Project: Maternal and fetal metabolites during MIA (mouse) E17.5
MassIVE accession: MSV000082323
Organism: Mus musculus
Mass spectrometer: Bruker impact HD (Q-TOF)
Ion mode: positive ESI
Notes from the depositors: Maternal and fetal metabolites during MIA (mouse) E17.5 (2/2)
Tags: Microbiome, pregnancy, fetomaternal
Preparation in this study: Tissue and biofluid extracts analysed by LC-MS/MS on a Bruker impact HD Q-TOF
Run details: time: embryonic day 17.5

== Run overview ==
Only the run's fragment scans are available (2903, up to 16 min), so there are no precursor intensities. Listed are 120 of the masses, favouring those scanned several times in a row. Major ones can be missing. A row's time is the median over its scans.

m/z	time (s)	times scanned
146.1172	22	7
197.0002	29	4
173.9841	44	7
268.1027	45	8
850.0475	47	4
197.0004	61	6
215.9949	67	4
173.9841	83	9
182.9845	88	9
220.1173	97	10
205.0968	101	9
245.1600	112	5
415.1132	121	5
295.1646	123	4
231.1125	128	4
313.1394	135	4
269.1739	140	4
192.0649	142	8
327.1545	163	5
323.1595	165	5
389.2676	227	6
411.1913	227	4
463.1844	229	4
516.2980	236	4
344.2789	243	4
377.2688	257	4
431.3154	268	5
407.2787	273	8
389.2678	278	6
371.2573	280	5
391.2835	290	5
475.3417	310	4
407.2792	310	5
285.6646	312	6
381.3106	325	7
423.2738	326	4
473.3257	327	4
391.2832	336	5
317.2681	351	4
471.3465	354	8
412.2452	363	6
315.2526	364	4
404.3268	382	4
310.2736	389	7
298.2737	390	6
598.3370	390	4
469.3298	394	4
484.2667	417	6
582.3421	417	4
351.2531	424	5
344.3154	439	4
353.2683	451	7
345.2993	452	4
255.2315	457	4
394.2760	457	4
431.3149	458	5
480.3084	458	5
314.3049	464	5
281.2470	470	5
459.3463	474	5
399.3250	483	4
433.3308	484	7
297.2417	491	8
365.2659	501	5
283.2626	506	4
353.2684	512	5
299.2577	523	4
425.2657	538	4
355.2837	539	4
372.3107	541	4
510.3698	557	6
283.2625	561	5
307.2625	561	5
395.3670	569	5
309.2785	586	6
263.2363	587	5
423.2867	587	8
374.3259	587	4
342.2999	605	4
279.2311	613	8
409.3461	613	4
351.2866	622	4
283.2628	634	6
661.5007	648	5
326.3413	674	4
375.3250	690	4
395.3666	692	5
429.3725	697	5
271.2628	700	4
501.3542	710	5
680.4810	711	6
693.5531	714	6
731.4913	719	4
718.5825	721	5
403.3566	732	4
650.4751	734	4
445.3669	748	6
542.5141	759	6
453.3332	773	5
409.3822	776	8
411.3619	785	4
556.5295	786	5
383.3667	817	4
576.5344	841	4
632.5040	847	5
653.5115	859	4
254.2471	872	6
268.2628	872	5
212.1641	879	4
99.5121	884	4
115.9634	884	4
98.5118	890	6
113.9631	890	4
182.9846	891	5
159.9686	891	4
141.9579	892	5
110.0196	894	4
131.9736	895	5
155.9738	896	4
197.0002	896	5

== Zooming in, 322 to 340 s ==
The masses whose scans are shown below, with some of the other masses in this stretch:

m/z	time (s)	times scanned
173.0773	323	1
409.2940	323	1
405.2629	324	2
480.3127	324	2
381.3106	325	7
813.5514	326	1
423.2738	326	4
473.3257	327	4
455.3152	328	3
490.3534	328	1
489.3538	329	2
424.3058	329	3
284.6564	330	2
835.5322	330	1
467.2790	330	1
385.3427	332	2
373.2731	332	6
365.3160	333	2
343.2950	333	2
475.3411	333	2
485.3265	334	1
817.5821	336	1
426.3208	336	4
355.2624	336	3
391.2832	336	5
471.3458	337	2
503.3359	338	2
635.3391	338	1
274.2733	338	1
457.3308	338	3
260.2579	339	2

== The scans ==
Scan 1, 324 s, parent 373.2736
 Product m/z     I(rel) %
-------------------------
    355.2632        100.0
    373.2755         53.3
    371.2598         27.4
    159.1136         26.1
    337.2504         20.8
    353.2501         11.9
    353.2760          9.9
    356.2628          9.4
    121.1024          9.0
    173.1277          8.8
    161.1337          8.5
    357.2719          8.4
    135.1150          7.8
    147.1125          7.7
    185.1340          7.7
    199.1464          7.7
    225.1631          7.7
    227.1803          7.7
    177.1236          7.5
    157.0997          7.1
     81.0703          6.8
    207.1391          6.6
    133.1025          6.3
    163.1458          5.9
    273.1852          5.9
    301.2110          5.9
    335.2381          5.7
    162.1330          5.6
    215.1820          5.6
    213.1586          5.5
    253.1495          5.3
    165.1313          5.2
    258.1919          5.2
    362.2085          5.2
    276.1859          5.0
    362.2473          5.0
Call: Precursor loses H2O to 355.2632, 2 H2O to 337.2504. Formula candidates: C24H37O3+ 0.95. Assuming C24H37O3+: peaks explained: 355.2632 C24H35O2+, 337.2504 C24H33O+, 225.1631 C17H21+, 199.1464 C15H19+, 157.0997 C12H13+, 81.0703 C6H9+. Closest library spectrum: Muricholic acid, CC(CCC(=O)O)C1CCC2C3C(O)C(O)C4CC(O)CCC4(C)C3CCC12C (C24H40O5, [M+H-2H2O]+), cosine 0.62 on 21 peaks; too weak to name it.

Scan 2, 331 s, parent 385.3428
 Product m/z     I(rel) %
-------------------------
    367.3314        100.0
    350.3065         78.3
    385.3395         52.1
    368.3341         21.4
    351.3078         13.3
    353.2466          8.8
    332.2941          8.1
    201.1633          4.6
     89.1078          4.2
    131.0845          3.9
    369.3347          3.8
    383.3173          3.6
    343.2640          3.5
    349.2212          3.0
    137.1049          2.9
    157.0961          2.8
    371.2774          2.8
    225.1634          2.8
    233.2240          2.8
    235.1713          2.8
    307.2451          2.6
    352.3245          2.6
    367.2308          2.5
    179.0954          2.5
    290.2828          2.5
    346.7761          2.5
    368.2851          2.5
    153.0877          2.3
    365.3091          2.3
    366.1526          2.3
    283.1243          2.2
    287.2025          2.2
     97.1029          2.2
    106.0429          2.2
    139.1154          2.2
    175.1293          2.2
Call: Best ion formula, uncertain: C22H45N2O3+. This scan alone may not settle the call.

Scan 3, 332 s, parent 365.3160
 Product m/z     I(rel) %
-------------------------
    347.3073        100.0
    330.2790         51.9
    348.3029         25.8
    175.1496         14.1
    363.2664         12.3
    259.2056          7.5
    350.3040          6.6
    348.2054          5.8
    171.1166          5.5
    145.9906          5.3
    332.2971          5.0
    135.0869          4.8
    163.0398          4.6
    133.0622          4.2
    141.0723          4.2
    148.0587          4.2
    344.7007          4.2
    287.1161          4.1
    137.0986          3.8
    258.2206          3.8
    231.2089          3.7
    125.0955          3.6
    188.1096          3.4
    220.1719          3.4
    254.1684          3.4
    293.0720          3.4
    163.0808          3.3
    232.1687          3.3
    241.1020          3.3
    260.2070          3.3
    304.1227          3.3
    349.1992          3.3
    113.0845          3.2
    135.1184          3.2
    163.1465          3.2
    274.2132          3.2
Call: Best ion formula, uncertain: C22H41N2O2+.

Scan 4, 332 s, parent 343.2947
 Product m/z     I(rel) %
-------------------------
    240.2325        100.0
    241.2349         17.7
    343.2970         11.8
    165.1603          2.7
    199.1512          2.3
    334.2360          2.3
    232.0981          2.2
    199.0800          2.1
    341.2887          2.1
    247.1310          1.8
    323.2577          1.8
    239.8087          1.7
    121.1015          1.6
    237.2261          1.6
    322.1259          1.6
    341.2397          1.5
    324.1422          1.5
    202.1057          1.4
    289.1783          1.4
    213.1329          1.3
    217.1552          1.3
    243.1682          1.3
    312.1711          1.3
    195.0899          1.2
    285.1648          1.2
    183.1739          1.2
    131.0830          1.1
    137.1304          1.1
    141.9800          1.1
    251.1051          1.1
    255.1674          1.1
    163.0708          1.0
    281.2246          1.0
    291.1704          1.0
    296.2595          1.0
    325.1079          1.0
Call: Composition C19H39N2O3+; not identified further. This scan alone may not settle the call.

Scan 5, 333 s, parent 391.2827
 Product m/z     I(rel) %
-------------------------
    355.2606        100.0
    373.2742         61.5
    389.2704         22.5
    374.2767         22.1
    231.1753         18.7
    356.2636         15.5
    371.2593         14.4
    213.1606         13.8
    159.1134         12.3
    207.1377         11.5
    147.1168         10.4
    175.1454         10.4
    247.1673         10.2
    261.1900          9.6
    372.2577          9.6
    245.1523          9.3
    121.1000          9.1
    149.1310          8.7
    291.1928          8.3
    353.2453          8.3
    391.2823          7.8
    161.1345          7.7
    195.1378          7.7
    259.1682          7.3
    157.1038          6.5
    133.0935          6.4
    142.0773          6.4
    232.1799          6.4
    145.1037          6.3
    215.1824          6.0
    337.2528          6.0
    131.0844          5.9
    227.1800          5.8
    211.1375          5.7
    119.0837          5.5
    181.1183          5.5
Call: Composition C24H39O4+; not identified further. This scan alone may not settle the call.

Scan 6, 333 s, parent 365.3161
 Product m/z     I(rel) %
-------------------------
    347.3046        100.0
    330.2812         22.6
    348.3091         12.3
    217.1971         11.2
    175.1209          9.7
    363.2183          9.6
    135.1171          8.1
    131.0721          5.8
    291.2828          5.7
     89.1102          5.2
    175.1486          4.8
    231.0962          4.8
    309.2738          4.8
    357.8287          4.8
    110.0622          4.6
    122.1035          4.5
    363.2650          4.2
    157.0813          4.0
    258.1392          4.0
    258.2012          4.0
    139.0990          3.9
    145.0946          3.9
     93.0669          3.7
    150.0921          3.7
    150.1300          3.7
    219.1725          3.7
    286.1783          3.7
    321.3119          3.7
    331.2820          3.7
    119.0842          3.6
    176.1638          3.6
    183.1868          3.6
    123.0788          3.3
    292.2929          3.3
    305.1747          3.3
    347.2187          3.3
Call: Composition C22H41N2O2+; not identified further. Confidence 0.95.
Assigned peaks:
- 135.1171 C10H15+
- 347.3046 C22H39N2O+ (loss of H2O)

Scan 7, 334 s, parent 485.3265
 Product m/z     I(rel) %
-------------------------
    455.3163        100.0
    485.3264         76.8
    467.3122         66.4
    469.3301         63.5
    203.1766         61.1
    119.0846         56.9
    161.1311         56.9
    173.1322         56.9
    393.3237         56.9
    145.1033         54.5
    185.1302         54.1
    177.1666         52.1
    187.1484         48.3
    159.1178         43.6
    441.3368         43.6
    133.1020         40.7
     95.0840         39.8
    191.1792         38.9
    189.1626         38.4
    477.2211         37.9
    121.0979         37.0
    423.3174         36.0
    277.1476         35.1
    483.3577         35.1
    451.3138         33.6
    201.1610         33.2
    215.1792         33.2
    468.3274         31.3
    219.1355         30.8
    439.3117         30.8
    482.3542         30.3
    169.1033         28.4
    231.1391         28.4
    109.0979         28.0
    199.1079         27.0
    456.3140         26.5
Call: Composition C30H45O5+; not identified further.

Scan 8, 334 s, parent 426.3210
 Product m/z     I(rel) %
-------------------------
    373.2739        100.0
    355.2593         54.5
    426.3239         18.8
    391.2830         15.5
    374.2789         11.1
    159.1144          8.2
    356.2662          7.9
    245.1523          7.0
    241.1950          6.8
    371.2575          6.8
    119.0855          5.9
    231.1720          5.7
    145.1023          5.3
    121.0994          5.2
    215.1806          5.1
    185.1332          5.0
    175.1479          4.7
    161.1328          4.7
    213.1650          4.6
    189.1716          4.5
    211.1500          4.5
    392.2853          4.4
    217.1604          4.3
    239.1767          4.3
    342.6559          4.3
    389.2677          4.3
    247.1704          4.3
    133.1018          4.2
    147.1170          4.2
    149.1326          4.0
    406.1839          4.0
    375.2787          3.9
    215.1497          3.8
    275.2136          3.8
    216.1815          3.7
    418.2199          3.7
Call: [M+NH4]+ of C24H40O5; probably cholic acid, CC(CCC(=O)O)C1CCC2C3C(O)CC4CC(O)CCC4(C)C3CC(O)C12C or a near isomer. Confidence 0.72. Likely class: Steroids and steroid derivatives. This scan alone may not settle the call.
Assigned peaks:
- 119.0855 C9H11+
- 147.1170 C11H15+
- 149.1326 C11H17+
- 161.1328 C12H17+
- 175.1479 C13H19+
- 373.2739 C24H37O3+ (loss of 2 H2O + NH3)
- 391.2830 C24H39O4+ (loss of H2O + NH3)
- 426.3239 precursor

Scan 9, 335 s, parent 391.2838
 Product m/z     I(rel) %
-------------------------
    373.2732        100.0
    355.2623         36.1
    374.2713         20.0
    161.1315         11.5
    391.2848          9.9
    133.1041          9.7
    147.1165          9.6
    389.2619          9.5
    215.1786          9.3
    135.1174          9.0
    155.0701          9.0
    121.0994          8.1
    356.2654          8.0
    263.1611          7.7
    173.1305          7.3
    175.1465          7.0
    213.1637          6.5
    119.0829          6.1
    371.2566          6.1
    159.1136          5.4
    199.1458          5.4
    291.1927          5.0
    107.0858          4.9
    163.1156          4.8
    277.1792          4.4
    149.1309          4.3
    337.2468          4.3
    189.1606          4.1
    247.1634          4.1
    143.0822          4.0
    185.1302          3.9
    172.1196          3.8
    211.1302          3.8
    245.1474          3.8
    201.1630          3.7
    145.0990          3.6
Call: Comes out with scan 8, and together they fit one molecule, C24H40O5, as [M+NH4]+ there and [M+H-H2O]+ here. So this ion is probably C24H39O4+.
Assigned peaks:
- 107.0858 C8H11+
- 147.1165 C11H15+
- 155.0701 C8H11O3+
- 161.1315 C12H17+
- 175.1465 C13H19+
- 213.1637 C16H21+
- 215.1786 C16H23+
- 277.1792 C17H25O3+
- 355.2623 C24H35O2+ (loss of 2 H2O)
- 373.2732 C24H37O3+ (loss of H2O)
- 391.2848 precursor

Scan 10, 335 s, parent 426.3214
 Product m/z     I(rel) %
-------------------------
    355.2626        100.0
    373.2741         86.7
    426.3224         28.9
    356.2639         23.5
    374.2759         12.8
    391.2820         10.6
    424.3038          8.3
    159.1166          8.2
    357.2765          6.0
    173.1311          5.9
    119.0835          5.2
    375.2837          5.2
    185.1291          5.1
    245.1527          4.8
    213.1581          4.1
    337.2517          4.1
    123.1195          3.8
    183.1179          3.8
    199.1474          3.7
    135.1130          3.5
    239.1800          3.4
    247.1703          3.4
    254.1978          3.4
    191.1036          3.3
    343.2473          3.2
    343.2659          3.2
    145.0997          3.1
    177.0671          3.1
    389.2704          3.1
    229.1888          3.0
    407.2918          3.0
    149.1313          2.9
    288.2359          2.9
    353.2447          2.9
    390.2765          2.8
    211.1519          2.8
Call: C24H40O5, [M+NH4]+: cholic acid or an isomer (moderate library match). CC(CCC(=O)O)C1CCC2C3C(O)CC4CC(O)CCC4(C)C3CC(O)C12C. (Lipids and lipid-like molecules > Steroids and steroid derivatives).
Assigned peaks:
- 145.0997 C11H13+
- 159.1166 C12H15+
- 173.1311 C13H17+
- 199.1474 C15H19+
- 337.2517 C24H33O+
- 355.2626 C24H35O2+
- 373.2741 C24H37O3+ (loss of 2 H2O + NH3)
- 391.2820 C24H39O4+ (loss of H2O + NH3)
- 426.3224 precursor

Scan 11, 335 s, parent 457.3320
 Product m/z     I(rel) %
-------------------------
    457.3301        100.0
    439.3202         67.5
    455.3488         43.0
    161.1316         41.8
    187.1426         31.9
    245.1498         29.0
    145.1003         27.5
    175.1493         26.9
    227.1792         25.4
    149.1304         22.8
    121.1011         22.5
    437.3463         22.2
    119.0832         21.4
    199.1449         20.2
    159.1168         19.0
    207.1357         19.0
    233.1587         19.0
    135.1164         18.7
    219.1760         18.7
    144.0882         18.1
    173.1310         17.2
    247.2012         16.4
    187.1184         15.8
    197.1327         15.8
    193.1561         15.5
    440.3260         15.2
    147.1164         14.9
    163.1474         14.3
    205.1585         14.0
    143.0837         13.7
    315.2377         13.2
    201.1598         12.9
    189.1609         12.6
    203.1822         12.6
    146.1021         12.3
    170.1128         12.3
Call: Best ion formula, uncertain: C29H45O4+.

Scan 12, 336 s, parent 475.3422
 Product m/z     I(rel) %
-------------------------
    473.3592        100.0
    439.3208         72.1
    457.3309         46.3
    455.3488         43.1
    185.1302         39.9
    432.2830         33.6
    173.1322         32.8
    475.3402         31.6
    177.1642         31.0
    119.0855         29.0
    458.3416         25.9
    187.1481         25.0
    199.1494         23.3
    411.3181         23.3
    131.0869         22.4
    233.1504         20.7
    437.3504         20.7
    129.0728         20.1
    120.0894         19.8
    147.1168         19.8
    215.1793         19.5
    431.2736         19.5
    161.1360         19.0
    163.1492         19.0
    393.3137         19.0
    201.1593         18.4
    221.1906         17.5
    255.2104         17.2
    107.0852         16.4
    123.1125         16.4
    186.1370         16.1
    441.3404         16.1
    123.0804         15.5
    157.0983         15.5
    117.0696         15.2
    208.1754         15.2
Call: Best ion formula, uncertain: C29H47O5+.

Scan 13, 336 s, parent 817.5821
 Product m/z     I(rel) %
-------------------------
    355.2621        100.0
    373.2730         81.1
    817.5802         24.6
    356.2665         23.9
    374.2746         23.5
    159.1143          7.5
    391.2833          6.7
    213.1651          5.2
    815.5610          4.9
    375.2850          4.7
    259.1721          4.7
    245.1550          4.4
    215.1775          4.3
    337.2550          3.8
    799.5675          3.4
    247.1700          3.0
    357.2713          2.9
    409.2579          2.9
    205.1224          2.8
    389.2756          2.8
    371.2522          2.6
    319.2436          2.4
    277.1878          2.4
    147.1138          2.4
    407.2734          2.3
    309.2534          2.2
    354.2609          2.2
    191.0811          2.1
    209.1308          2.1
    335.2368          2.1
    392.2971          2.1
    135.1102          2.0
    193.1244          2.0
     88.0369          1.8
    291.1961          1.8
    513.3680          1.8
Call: Comes out with scan 8, and together they fit one molecule, C24H40O5, as [M+NH4]+ there and [2M+H]+ here. So this ion is probably C48H81O10+.
Assigned peaks:
- 355.2621 C24H35O2+
- 373.2730 C24H37O3+
- 391.2833 C24H39O4+
- 817.5802 precursor

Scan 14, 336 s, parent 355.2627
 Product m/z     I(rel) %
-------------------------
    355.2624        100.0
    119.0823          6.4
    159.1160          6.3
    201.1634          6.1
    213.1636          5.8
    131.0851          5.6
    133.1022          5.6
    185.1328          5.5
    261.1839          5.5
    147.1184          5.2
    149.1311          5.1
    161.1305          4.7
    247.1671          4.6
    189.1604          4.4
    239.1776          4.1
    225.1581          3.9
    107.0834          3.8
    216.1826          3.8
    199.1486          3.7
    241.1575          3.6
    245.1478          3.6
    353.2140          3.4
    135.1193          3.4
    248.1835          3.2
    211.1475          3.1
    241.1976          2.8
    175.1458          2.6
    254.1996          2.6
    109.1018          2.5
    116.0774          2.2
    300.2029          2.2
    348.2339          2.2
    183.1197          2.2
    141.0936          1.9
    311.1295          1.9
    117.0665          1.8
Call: Composition C24H35O2+; not identified further.

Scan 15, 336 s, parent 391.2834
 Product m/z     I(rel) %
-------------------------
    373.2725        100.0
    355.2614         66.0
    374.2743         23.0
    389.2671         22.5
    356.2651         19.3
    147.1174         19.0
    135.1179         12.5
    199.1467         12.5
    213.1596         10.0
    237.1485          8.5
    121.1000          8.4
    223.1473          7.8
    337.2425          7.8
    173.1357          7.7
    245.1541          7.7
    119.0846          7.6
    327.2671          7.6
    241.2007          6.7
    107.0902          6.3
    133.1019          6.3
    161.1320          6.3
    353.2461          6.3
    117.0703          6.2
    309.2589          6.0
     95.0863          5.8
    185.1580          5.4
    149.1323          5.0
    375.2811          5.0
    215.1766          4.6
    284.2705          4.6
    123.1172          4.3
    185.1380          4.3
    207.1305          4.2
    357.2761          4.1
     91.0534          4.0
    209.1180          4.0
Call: Appears at about the same time as scan 8, and the two masses fit one molecule, C24H40O5, as [M+NH4]+ there and [M+H-H2O]+ here. So this ion is probably C24H39O4+.
Assigned peaks:
- 117.0703 C9H9+
- 119.0846 C9H11+
- 121.1000 C9H13+
- 123.1172 C9H15+
- 149.1323 C11H17+
- 161.1320 C12H17+
- 199.1467 C15H19+
- 237.1485 C14H21O3+
- 327.2671 C23H35O+ (loss of CH2O2 + H2O)
- 355.2614 C24H35O2+ (loss of 2 H2O)
- 373.2725 C24H37O3+ (loss of H2O)

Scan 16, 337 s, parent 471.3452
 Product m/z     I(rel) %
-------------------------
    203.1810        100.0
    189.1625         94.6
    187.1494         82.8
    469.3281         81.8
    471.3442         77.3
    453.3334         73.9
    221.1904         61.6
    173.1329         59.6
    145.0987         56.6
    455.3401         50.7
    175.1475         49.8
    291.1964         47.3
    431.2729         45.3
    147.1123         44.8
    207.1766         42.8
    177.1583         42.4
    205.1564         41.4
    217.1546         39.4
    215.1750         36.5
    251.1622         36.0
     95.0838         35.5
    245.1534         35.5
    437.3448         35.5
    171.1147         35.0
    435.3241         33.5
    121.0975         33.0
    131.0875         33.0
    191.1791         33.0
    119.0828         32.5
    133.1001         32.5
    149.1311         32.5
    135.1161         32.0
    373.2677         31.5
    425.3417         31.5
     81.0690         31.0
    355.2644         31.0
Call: Composition C30H47O4+; not identified further.

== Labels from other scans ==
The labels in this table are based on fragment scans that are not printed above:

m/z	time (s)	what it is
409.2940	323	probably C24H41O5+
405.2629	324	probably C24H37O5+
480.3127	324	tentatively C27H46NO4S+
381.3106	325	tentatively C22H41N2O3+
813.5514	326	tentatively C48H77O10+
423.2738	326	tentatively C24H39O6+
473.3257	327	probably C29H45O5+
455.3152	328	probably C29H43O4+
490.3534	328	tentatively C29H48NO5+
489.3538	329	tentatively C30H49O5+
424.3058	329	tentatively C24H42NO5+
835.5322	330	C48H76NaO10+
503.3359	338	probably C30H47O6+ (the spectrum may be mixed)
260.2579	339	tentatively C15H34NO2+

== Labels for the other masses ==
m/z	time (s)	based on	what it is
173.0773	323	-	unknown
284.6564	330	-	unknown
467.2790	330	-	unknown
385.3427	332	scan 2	tentatively C22H45N2O3+
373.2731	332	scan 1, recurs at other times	unknown (perhaps background, or a peak's tail)
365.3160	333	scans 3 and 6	tentatively C22H41N2O2+
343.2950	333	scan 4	probably C19H39N2O3+
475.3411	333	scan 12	tentatively C29H47O5+
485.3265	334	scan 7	probably C30H45O5+
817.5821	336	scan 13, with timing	probably [2M+H]+ of the molecule that gives 426.3208 (likely cholic acid or an isomer)
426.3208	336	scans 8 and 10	likely cholic acid or an isomer, C24H40O5 [M+NH4]+
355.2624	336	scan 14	probably C24H35O2+
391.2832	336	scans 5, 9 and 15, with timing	probably [M+H-H2O]+ of the molecule that gives 426.3208 (likely cholic acid or an isomer)
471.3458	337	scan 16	probably C30H47O4+
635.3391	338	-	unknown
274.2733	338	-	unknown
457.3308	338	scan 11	tentatively C29H45O4+

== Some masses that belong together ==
- At 336 s, 3 masses probably come from one molecule, likely cholic acid or an isomer (C24H40O5): 426.3208 [M+NH4]+, 391.2832 [M+H-H2O]+ and 817.5821 [2M+H]+.